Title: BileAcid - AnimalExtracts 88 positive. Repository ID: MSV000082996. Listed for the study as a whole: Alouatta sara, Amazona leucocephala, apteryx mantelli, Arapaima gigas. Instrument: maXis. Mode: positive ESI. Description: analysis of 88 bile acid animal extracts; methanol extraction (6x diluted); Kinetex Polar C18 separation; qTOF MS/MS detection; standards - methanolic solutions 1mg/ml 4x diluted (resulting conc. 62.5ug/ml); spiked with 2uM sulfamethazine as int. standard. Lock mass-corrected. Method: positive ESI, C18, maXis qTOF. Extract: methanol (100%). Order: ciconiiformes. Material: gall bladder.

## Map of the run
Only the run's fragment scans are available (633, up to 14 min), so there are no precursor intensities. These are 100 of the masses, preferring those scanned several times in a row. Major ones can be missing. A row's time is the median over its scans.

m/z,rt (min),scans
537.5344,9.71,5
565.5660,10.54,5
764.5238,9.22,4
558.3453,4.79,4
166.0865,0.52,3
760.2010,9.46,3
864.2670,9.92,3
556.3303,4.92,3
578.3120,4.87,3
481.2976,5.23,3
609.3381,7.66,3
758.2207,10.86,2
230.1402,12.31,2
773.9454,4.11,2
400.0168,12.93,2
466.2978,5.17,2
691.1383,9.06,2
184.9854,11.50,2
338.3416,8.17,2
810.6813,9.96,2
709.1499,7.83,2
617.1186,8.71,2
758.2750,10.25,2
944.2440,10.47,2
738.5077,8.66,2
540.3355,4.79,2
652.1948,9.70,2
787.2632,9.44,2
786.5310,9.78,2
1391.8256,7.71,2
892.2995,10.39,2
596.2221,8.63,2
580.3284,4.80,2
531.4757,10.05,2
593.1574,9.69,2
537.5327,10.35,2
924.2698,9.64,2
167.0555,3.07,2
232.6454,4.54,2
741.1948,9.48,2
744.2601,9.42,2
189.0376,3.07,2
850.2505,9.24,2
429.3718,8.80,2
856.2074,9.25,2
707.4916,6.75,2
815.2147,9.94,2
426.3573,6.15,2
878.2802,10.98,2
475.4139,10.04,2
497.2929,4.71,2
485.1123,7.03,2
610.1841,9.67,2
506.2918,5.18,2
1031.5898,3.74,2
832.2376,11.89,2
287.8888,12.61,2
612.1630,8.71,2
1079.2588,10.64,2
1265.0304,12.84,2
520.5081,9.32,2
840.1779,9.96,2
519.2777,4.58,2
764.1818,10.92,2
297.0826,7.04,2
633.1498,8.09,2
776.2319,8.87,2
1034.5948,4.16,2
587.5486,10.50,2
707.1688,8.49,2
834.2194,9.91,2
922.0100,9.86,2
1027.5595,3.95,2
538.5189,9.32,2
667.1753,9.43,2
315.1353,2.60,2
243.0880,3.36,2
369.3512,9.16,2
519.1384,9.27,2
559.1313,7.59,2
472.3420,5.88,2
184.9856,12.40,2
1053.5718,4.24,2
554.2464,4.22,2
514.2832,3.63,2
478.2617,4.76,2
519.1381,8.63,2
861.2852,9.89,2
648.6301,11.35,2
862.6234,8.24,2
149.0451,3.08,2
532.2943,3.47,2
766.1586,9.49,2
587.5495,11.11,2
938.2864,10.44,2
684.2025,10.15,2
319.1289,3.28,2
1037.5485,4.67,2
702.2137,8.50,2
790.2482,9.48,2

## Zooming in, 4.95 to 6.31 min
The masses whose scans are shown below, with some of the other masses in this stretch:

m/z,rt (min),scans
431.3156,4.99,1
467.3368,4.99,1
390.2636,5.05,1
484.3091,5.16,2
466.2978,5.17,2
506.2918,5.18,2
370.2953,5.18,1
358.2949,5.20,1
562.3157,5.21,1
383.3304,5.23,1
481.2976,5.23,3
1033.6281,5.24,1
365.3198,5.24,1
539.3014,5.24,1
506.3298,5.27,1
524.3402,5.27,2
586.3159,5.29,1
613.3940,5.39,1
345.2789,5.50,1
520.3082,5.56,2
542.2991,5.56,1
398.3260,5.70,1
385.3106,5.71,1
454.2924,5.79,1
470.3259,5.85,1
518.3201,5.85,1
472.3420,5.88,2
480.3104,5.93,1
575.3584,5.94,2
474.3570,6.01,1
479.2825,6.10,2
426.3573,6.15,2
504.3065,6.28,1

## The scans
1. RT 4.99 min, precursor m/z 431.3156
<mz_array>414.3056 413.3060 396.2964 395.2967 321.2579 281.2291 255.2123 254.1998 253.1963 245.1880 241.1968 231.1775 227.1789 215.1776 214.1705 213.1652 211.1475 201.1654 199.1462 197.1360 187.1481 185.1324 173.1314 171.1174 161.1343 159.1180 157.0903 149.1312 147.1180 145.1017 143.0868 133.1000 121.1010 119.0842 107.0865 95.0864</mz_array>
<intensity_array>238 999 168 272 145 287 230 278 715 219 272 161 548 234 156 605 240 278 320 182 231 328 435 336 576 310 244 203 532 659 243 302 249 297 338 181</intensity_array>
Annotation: Ion formula probably C27H43O4+. Another ion of the same compound would help confirm this.

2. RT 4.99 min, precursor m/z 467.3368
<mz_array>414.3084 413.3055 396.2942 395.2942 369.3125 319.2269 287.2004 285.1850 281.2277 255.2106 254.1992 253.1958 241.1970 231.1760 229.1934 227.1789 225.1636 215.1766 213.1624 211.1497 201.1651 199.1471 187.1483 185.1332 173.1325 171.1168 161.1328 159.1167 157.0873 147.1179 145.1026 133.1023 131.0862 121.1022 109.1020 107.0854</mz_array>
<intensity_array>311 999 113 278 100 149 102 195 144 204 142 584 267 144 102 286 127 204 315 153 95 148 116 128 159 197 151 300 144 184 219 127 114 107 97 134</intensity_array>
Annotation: [M+H]+ of Varanic acid (C27H46O6); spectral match. CC(CCC(O)C(C)C(=O)O)C1CCC2C3C(O)CC4CC(O)CCC4(C)C3CC(O)C12C.
Annotated peaks:
- 413.3055 C27H41O3+
- 395.2942 C27H39O2+
- 255.2106 C19H27+
- 253.1958 C19H25+
- 227.1789 C17H23+
- 225.1636 C17H21+
- 199.1471 C15H19+
- 187.1483 C14H19+
- 185.1332 C14H17+
- 173.1325 C13H17+
- 171.1168 C13H15+
- 161.1328 C12H17+
- 159.1167 C12H15+
- 131.0862 C10H11+
- 107.0854 C8H11+

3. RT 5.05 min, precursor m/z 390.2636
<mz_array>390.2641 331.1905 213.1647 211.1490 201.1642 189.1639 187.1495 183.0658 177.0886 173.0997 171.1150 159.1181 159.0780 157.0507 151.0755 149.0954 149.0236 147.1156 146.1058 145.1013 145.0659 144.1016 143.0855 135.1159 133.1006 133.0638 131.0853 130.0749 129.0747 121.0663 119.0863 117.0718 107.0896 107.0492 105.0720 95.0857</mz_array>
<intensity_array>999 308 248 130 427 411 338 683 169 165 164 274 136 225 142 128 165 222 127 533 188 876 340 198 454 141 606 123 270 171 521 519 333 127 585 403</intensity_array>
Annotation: Composition C23H36NO4+; not identified further. (p = 0.98).
Annotated peaks:
- 390.2641 C23H36NO4+ precursor
- 331.1905 C20H27O4+
- 211.1490 C16H19+
- 201.1642 C15H21+
- 189.1639 C14H21+
- 183.0658 C9H11O4+
- 151.0755 C9H11O2+
- 149.0954 C10H13O+
- 149.0236 C8H5O3+
- 145.1013 C11H13+
- 144.1016 C7H14NO2+
- 143.0855 C11H11+
- 135.1159 C10H15+
- 133.1006 C10H13+
- 133.0638 C9H9O+
- 131.0853 C10H11+
- 119.0863 C9H11+
- 107.0492 C7H7O+
- 95.0857 C7H11+

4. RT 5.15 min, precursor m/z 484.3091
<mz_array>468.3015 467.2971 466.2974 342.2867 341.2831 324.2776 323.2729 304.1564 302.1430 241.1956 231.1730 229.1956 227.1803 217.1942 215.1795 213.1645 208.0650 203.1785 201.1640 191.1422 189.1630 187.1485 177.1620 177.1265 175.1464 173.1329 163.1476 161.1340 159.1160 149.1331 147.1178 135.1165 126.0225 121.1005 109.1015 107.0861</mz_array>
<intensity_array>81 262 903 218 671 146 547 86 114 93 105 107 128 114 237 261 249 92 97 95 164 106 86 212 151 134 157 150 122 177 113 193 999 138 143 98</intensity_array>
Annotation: [M+H]+ of Taurolithocholic acid (C26H45NO5S); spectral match. CC(CCC(=O)NCCS(=O)(=O)O)C1CCC2C3CCC4CC(O)CCC4(C)C3CCC12C The spectrum does not separate it from CC(CCC(=O)NCCS(=O)(=O)O)C1CCC2C3CCC4CCCCC4(C)C3CC(O)C12C.
Annotated peaks:
- 466.2974 C26H44NO4S+
- 341.2831 C24H37O+
- 323.2729 C24H35+
- 302.1430 C14H24NO4S+
- 241.1956 C18H25+
- 229.1956 C17H25+
- 227.1803 C17H23+
- 217.1942 C16H25+
- 215.1795 C16H23+
- 213.1645 C16H21+
- 203.1785 C15H23+
- 201.1640 C15H21+
- 191.1422 C13H19O+
- 189.1630 C14H21+
- 187.1485 C14H19+
- 177.1265 C12H17O+
- 173.1329 C13H17+
- 163.1476 C12H19+
- 159.1160 C12H15+
- 149.1331 C11H17+
- 147.1178 C11H15+
- 135.1165 C10H15+
- 126.0225 C2H8NO3S+
- 121.1005 C9H13+
- 109.1015 C8H13+
- 107.0861 C8H11+

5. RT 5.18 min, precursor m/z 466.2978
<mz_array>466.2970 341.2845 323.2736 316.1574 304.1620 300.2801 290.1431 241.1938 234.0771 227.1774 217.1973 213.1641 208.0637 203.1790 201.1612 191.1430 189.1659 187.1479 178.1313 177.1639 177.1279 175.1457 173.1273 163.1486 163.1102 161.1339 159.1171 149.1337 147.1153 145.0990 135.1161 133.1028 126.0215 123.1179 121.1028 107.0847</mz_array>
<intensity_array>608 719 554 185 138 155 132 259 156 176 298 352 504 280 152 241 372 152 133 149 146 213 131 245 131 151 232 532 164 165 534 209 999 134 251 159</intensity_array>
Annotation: Appears at about the same time as scan 4, and together they fit one molecule, C26H45NO5S, as [M+H]+ there and [M+H-H2O]+ here. That would make the ion C26H44NO4S+.
Annotated peaks:
- 466.2970 C26H44NO4S+ precursor
- 341.2845 C24H37O+
- 323.2736 C24H35+
- 316.1574 C15H26NO4S+
- 300.2801 C22H36+•
- 213.1641 C16H21+
- 208.0637 C7H14NO4S+
- 203.1790 C15H23+
- 191.1430 C13H19O+
- 187.1479 C14H19+
- 177.1639 C13H21+
- 177.1279 C12H17O+
- 163.1486 C12H19+
- 159.1171 C12H15+
- 135.1161 C10H15+
- 126.0215 C2H8NO3S+
- 107.0847 C8H11+

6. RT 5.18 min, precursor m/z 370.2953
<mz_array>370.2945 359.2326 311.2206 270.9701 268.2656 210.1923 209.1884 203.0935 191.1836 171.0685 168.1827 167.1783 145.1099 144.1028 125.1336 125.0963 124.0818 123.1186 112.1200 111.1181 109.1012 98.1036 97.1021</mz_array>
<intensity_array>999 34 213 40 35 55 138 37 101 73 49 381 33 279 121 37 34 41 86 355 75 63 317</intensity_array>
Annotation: Ion formula probably C21H40NO4+.

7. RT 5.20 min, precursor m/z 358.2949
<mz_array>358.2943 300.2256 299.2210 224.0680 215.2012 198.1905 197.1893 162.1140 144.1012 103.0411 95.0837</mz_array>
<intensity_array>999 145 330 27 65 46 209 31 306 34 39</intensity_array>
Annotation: Composition C20H40NO4+; not identified further. (p = 1.00). Class: Fatty Acyls.
Annotated peaks:
- 358.2943 C20H40NO4+ precursor
- 299.2210 C17H31O4+
- 215.2012 C13H27O2+
- 197.1893 C13H25O+
- 144.1012 C7H14NO2+
- 103.0411 C7H5N+•

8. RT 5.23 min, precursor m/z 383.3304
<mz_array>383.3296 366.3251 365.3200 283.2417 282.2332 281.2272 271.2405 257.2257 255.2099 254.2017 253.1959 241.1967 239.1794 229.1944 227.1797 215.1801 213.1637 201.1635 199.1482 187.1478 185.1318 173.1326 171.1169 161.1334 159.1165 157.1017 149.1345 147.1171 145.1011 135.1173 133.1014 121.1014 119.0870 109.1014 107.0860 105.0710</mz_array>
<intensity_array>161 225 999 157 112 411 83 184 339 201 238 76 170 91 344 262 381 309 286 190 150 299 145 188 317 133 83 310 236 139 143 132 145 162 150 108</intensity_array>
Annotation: Composition C27H43O+; not identified further. (p = 1.00). Class: Steroids and steroid derivatives. May be an in-source fragment.
Annotated peaks:
- 383.3296 C27H43O+ precursor
- 365.3200 C27H41+
- 283.2417 C21H31+
- 281.2272 C21H29+
- 257.2257 C19H29+
- 255.2099 C19H27+
- 253.1959 C19H25+
- 239.1794 C18H23+
- 229.1944 C17H25+
- 227.1797 C17H23+
- 215.1801 C16H23+
- 213.1637 C16H21+
- 201.1635 C15H21+
- 199.1482 C15H19+
- 187.1478 C14H19+
- 185.1318 C14H17+
- 173.1326 C13H17+
- 171.1169 C13H15+
- 161.1334 C12H17+
- 159.1165 C12H15+
- 157.1017 C12H13+
- 147.1171 C11H15+
- 145.1011 C11H13+
- 135.1173 C10H15+
- 133.1014 C10H13+
- 121.1014 C9H13+
- 109.1014 C8H13+
- 107.0860 C8H11+

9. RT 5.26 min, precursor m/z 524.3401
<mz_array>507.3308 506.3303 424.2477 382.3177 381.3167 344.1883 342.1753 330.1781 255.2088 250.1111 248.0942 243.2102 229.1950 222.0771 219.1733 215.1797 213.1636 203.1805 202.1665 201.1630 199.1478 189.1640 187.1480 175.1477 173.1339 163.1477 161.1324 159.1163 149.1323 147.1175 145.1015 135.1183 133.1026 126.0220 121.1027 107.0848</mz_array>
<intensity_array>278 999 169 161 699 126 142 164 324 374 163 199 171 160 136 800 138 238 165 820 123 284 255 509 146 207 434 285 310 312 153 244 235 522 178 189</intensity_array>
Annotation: [M+H-H2O]+ of C29H51NO6S; a weak lead is 3alpha,7alpha-dihydroxy-5beta-cholestan-26-oyl taurine, CC(CCCC(C)C1CCC2C3C(O)CC4CC(O)CCC4(C)C3CCC12C)C(=O)NCCS(=O)(=O)O or something close to it. (p = 0.51).
Candidates for C29H51NO6S [M+H-H2O]+, with the chance of each:
- 3alpha,7alpha-dihydroxy-5beta-cholestan-26-oyl taurine, CC(CCCC(C)C1CCC2C3C(O)CC4CC(O)CCC4(C)C3CCC12C)C(=O)NCCS(=O)(=O)O (0.41)
- not listed (0.59)
Annotated peaks:
- 506.3303 C29H48NO4S+
- 344.1883 C17H30NO4S+
- 250.1111 C10H20NO4S+
- 248.0942 C10H18NO4S+
- 243.2102 C18H27+
- 229.1950 C17H25+
- 215.1797 C16H23+
- 213.1636 C16H21+
- 201.1630 C15H21+
- 199.1478 C15H19+
- 189.1640 C14H21+
- 187.1480 C14H19+
- 175.1477 C13H19+
- 163.1477 C12H19+
- 161.1324 C12H17+
- 159.1163 C12H15+
- 149.1323 C11H17+
- 147.1175 C11H15+
- 145.1015 C11H13+
- 126.0220 C2H8NO3S+
- 107.0848 C8H11+

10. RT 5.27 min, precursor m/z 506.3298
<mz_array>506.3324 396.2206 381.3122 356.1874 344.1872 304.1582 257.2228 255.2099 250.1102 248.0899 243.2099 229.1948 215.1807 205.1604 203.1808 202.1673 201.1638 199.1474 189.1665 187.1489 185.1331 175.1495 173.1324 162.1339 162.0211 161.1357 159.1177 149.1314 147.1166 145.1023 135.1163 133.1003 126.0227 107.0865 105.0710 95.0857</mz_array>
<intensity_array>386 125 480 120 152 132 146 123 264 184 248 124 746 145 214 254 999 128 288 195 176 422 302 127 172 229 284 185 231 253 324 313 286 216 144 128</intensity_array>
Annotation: Appears at about the same time as scan 9, and together they fit one molecule, C29H51NO6S, as [M+H-H2O]+ there and [M+H-2H2O]+ here. The ion is then C29H48NO4S+.
Annotated peaks:
- 506.3324 C29H48NO4S+ precursor
- 396.2206 C21H34NO4S+
- 304.1582 C14H26NO4S+
- 255.2099 C19H27+
- 250.1102 C10H20NO4S+
- 243.2099 C18H27+
- 229.1948 C17H25+
- 201.1638 C15H21+
- 199.1474 C15H19+
- 189.1665 C11H25S+
- 187.1489 C14H19+
- 185.1331 C14H17+
- 173.1324 C13H17+
- 162.0211 C5H8NO3S+
- 161.1357 C9H21S+
- 159.1177 C12H15+
- 147.1166 C11H15+
- 135.1163 C10H15+
- 133.1003 C10H13+
- 126.0227 C2H8NO3S+
- 107.0865 C8H11+
- 95.0857 C7H11+

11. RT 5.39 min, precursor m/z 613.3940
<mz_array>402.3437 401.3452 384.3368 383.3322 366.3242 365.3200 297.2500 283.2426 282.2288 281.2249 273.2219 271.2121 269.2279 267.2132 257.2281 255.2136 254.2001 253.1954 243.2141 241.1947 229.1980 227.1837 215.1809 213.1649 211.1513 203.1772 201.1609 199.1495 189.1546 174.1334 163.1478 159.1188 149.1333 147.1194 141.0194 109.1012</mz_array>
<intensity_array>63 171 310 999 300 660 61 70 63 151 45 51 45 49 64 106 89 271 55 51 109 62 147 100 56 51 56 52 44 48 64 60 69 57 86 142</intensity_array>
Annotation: C33H57O10+; most likely C33H56O10 as [M+H]+. No structure assigned.

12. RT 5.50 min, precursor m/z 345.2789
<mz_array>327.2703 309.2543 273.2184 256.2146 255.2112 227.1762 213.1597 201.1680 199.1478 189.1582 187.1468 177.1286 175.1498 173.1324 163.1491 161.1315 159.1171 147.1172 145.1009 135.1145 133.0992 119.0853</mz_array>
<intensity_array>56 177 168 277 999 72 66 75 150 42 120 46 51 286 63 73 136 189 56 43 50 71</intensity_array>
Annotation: Candidate ion formulas, none certain: C23H37O2+ 0.93. Under C23H37O2+: fragment formulas: 255.2112 C19H27+, 199.1478 C15H19+, 173.1324 C13H17+, 161.1315 C12H17+, 159.1171 C12H15+, 147.1172 C11H15+, 145.1009 C11H13+, 119.0853 C9H11+.

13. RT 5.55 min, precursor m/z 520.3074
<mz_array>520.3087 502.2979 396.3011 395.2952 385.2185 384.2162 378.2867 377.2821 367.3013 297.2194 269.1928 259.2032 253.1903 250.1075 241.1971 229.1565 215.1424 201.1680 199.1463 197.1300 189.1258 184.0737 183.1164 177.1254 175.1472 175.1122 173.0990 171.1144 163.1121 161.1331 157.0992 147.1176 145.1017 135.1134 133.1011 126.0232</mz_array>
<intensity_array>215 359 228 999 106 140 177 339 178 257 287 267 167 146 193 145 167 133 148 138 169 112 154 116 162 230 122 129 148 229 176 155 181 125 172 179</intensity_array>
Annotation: Ion formula probably C29H46NO5S+. This scan alone may not settle the call. (p = 0.86).
Annotated peaks:
- 520.3087 C29H46NO5S+ precursor
- 502.2979 C29H44NO4S+
- 395.2952 C27H39O2+
- 385.2185 C24H33O2S+
- 384.2162 C23H30NO4+
- 269.1928 C16H29OS+
- 250.1075 C13H16NO4+
- 215.1424 C15H19O+
- 201.1680 C12H25S+
- 183.1164 C14H15+
- 175.1472 C13H19+
- 175.1122 C12H15O+
- 173.0990 C9H17OS+
- 163.1121 C11H15O+
- 161.1331 C12H17+
- 147.1176 C11H15+
- 145.1017 C11H13+
- 133.1011 C10H13+

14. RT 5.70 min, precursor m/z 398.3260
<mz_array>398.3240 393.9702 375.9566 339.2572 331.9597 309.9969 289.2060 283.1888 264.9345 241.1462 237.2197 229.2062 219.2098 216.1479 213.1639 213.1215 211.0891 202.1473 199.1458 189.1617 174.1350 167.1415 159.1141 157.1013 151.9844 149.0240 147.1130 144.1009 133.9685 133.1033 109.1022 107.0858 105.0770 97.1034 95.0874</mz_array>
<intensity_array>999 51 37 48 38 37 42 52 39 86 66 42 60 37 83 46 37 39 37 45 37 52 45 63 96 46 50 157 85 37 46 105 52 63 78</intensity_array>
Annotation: Fragments with one fitting formula: 174.1350 C6H16N5O+, 157.1013 C12H13+, 147.1130 C6H15N2O2+, 107.0858 C8H11+.

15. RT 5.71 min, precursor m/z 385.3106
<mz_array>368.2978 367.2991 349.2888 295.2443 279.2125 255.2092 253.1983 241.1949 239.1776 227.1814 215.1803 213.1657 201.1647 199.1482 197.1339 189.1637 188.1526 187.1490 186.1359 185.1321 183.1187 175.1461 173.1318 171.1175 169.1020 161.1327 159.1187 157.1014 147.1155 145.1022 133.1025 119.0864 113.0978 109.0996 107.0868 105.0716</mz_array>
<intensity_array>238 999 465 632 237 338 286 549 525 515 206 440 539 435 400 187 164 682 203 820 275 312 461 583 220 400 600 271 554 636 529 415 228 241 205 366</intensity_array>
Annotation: Composition C26H41O2+; not identified further.

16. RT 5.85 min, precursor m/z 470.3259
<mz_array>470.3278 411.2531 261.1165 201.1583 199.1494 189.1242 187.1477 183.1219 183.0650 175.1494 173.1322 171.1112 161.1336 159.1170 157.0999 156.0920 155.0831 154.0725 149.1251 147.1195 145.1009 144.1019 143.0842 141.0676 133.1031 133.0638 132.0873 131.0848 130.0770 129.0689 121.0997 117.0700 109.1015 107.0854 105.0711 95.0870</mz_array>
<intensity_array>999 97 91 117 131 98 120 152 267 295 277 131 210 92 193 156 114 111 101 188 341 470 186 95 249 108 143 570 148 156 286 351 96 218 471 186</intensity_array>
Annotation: Precursor loses C3H9N to 411.2531. Fragments with one fitting formula: 173.1322 C13H17+, 159.1170 C12H15+, 145.1009 C11H13+, 144.1019 C7H14NO2+, 117.0700 C9H9+, 109.1015 C8H13+, 107.0854 C8H11+.

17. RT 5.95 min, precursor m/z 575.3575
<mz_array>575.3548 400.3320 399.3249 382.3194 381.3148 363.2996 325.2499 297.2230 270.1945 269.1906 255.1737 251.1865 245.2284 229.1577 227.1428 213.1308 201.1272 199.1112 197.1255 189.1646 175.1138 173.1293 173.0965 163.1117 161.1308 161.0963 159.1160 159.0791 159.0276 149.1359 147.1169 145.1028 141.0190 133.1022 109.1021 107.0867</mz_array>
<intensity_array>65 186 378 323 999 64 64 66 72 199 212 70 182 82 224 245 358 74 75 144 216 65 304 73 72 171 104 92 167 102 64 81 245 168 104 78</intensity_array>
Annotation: Precursor loses C6H8O6 to 399.3249. Fragments with one fitting formula: 163.1117 C11H15O+, 147.1169 C11H15+.

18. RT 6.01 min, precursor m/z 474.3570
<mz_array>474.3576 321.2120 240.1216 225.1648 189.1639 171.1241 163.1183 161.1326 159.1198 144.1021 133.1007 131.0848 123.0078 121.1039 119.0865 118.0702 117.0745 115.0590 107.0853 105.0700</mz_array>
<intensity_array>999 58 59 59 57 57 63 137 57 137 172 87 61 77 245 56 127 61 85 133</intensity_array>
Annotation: Composition C29H48NO4+; not identified further.

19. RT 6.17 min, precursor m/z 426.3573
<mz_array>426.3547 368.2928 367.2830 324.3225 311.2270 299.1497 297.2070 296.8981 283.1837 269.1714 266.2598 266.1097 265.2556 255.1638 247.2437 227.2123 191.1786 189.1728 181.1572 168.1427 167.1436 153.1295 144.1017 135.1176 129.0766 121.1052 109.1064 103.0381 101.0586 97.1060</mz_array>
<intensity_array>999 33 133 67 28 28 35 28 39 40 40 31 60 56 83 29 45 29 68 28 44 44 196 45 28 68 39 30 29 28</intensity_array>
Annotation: Precursor loses C3H9N to 367.2830. Fragments with one fitting formula: 167.1436 C11H19O+, 144.1017 C7H14NO2+.

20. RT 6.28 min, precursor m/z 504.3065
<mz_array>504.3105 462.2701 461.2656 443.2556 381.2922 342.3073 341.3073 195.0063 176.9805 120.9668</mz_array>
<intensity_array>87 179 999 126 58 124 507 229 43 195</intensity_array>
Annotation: Composition C23H48NNaO7P+; not identified further.

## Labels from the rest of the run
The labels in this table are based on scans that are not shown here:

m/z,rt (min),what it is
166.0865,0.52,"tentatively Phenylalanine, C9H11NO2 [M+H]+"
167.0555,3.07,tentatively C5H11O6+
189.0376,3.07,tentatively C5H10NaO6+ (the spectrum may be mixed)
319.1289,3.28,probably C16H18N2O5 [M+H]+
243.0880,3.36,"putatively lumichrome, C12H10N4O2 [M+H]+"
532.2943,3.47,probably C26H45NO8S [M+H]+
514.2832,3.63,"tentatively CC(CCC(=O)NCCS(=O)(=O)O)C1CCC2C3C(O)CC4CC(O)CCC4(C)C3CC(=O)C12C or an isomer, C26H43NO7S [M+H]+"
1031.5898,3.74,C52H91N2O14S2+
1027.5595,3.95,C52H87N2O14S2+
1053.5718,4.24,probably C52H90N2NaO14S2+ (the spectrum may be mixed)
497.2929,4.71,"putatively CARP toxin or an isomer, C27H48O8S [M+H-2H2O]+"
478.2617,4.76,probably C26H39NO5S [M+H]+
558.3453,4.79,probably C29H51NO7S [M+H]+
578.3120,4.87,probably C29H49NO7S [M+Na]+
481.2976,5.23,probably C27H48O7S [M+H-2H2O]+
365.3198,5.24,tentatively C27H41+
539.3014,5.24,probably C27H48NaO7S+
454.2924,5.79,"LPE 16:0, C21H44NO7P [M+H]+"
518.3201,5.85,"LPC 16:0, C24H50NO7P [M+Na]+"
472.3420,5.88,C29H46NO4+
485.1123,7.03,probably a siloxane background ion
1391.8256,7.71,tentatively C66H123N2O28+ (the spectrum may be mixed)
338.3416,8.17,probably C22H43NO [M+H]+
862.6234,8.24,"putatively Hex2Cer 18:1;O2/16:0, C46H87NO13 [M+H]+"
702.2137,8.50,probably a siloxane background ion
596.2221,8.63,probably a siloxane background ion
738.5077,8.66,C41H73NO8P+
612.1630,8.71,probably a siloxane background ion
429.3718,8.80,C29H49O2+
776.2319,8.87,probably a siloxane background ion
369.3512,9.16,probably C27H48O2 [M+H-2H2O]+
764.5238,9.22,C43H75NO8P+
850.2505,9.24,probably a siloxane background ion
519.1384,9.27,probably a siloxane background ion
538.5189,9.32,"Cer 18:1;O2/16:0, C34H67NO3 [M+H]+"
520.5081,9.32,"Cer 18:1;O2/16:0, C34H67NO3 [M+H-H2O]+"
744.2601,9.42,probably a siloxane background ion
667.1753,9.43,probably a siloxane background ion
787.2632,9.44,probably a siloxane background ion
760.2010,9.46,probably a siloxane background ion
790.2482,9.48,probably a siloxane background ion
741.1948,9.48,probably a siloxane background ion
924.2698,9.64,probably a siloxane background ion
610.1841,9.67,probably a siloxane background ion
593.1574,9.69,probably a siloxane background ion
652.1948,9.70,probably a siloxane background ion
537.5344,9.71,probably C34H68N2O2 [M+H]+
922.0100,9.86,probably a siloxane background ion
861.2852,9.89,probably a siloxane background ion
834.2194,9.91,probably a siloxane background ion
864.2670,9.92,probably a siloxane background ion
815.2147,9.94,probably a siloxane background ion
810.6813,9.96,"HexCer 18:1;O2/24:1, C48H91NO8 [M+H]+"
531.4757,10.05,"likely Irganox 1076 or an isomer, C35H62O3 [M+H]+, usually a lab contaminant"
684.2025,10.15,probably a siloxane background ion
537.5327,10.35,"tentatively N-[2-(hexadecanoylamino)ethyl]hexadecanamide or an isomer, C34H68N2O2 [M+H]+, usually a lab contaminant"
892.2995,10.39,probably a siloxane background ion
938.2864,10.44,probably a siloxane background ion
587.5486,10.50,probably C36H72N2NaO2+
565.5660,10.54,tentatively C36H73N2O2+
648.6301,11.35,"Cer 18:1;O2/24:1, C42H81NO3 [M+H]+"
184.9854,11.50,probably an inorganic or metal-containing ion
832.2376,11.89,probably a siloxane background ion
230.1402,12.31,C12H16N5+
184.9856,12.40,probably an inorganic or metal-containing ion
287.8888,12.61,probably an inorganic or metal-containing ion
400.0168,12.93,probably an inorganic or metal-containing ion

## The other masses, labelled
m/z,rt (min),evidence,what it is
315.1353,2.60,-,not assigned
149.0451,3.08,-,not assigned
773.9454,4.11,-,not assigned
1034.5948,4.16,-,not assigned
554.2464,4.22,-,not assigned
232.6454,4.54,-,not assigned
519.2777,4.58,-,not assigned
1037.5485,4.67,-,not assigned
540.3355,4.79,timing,probably [M+H-H2O]+ of the molecule that gives 558.3453 (C29H51NO7S)
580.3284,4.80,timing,probably [M+Na]+ of the molecule that gives 558.3453 (C29H51NO7S)
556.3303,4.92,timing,probably [M+H]+ of the molecule that gives 578.3120 (C29H49NO7S)
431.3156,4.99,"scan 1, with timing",probably [M+H-2H2O]+ of the molecule that gives 467.3368 (putatively Varanic acid)
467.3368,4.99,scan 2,"putatively Varanic acid, C27H46O6 [M+H]+"
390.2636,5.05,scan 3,C23H36NO4+
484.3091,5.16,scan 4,"putatively Taurolithocholic acid or an isomer, C26H45NO5S [M+H]+"
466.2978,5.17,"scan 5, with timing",probably [M+H-H2O]+ of the molecule that gives 484.3091 (putatively Taurolithocholic acid or an isomer)
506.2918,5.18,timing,probably [M+Na]+ of the molecule that gives 484.3091 (putatively Taurolithocholic acid or an isomer)
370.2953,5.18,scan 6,tentatively C21H40NO4+
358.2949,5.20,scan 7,C20H40NO4+
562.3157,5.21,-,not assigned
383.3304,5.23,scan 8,C27H43O+
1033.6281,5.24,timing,probably [2M+H]+ of the molecule that gives 481.2976 (C27H48O7S)
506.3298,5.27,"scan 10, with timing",probably [M+H-2H2O]+ of the molecule that gives 524.3402 (C29H51NO6S)
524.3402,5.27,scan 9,"tentatively 3alpha,7alpha-dihydroxy-5beta-cholestan-26-oyl taurine or an isomer, C29H51NO6S [M+H-H2O]+"
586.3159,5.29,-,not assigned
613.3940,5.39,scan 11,probably C33H56O10 [M+H]+
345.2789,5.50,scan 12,not assigned
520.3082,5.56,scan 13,tentatively C29H46NO5S+
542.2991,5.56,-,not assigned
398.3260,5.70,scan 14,not assigned
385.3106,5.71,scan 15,probably C26H41O2+
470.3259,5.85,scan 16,not assigned
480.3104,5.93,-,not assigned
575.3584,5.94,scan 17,not assigned
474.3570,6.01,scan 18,probably C29H48NO4+
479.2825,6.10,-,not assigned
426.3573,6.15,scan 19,not assigned
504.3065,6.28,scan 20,probably C23H48NNaO7P+
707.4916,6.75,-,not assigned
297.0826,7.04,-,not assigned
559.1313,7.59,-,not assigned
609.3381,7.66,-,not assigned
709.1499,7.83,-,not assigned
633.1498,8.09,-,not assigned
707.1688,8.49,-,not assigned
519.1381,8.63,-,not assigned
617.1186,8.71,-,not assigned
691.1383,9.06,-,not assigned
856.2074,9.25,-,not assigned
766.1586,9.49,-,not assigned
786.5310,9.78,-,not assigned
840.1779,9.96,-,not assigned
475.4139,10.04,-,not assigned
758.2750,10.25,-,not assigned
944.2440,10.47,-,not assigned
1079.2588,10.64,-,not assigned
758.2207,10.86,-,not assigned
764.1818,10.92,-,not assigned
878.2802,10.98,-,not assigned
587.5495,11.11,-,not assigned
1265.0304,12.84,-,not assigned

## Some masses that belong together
- At 4.79 min, 3 masses probably come from one molecule, C29H51NO7S: 558.3453 [M+H]+, 580.3284 [M+Na]+ and 540.3355 [M+H-H2O]+.
- At 4.87 min, 2 masses probably come from one molecule, C29H49NO7S: 578.3120 [M+Na]+ and 556.3303 [M+H]+.
- At 4.99 min, 2 masses probably come from one molecule, putatively Varanic acid (C27H46O6): 467.3368 [M+H]+ and 431.3156 [M+H-2H2O]+.
- At 5.16 min, 3 masses probably come from one molecule, putatively Taurolithocholic acid or an isomer (C26H45NO5S): 484.3091 [M+H]+, 506.2918 [M+Na]+ and 466.2978 [M+H-H2O]+.
- At 5.23 min, 2 masses probably come from one molecule, C27H48O7S: 481.2976 [M+H-2H2O]+ and 1033.6281 [2M+H]+.
- At 5.27 min, 2 masses probably come from one molecule, tentatively 3alpha,7alpha-dihydroxy-5beta-cholestan-26-oyl taurine or an isomer (C29H51NO6S): 524.3402 [M+H-H2O]+ and 506.3298 [M+H-2H2O]+.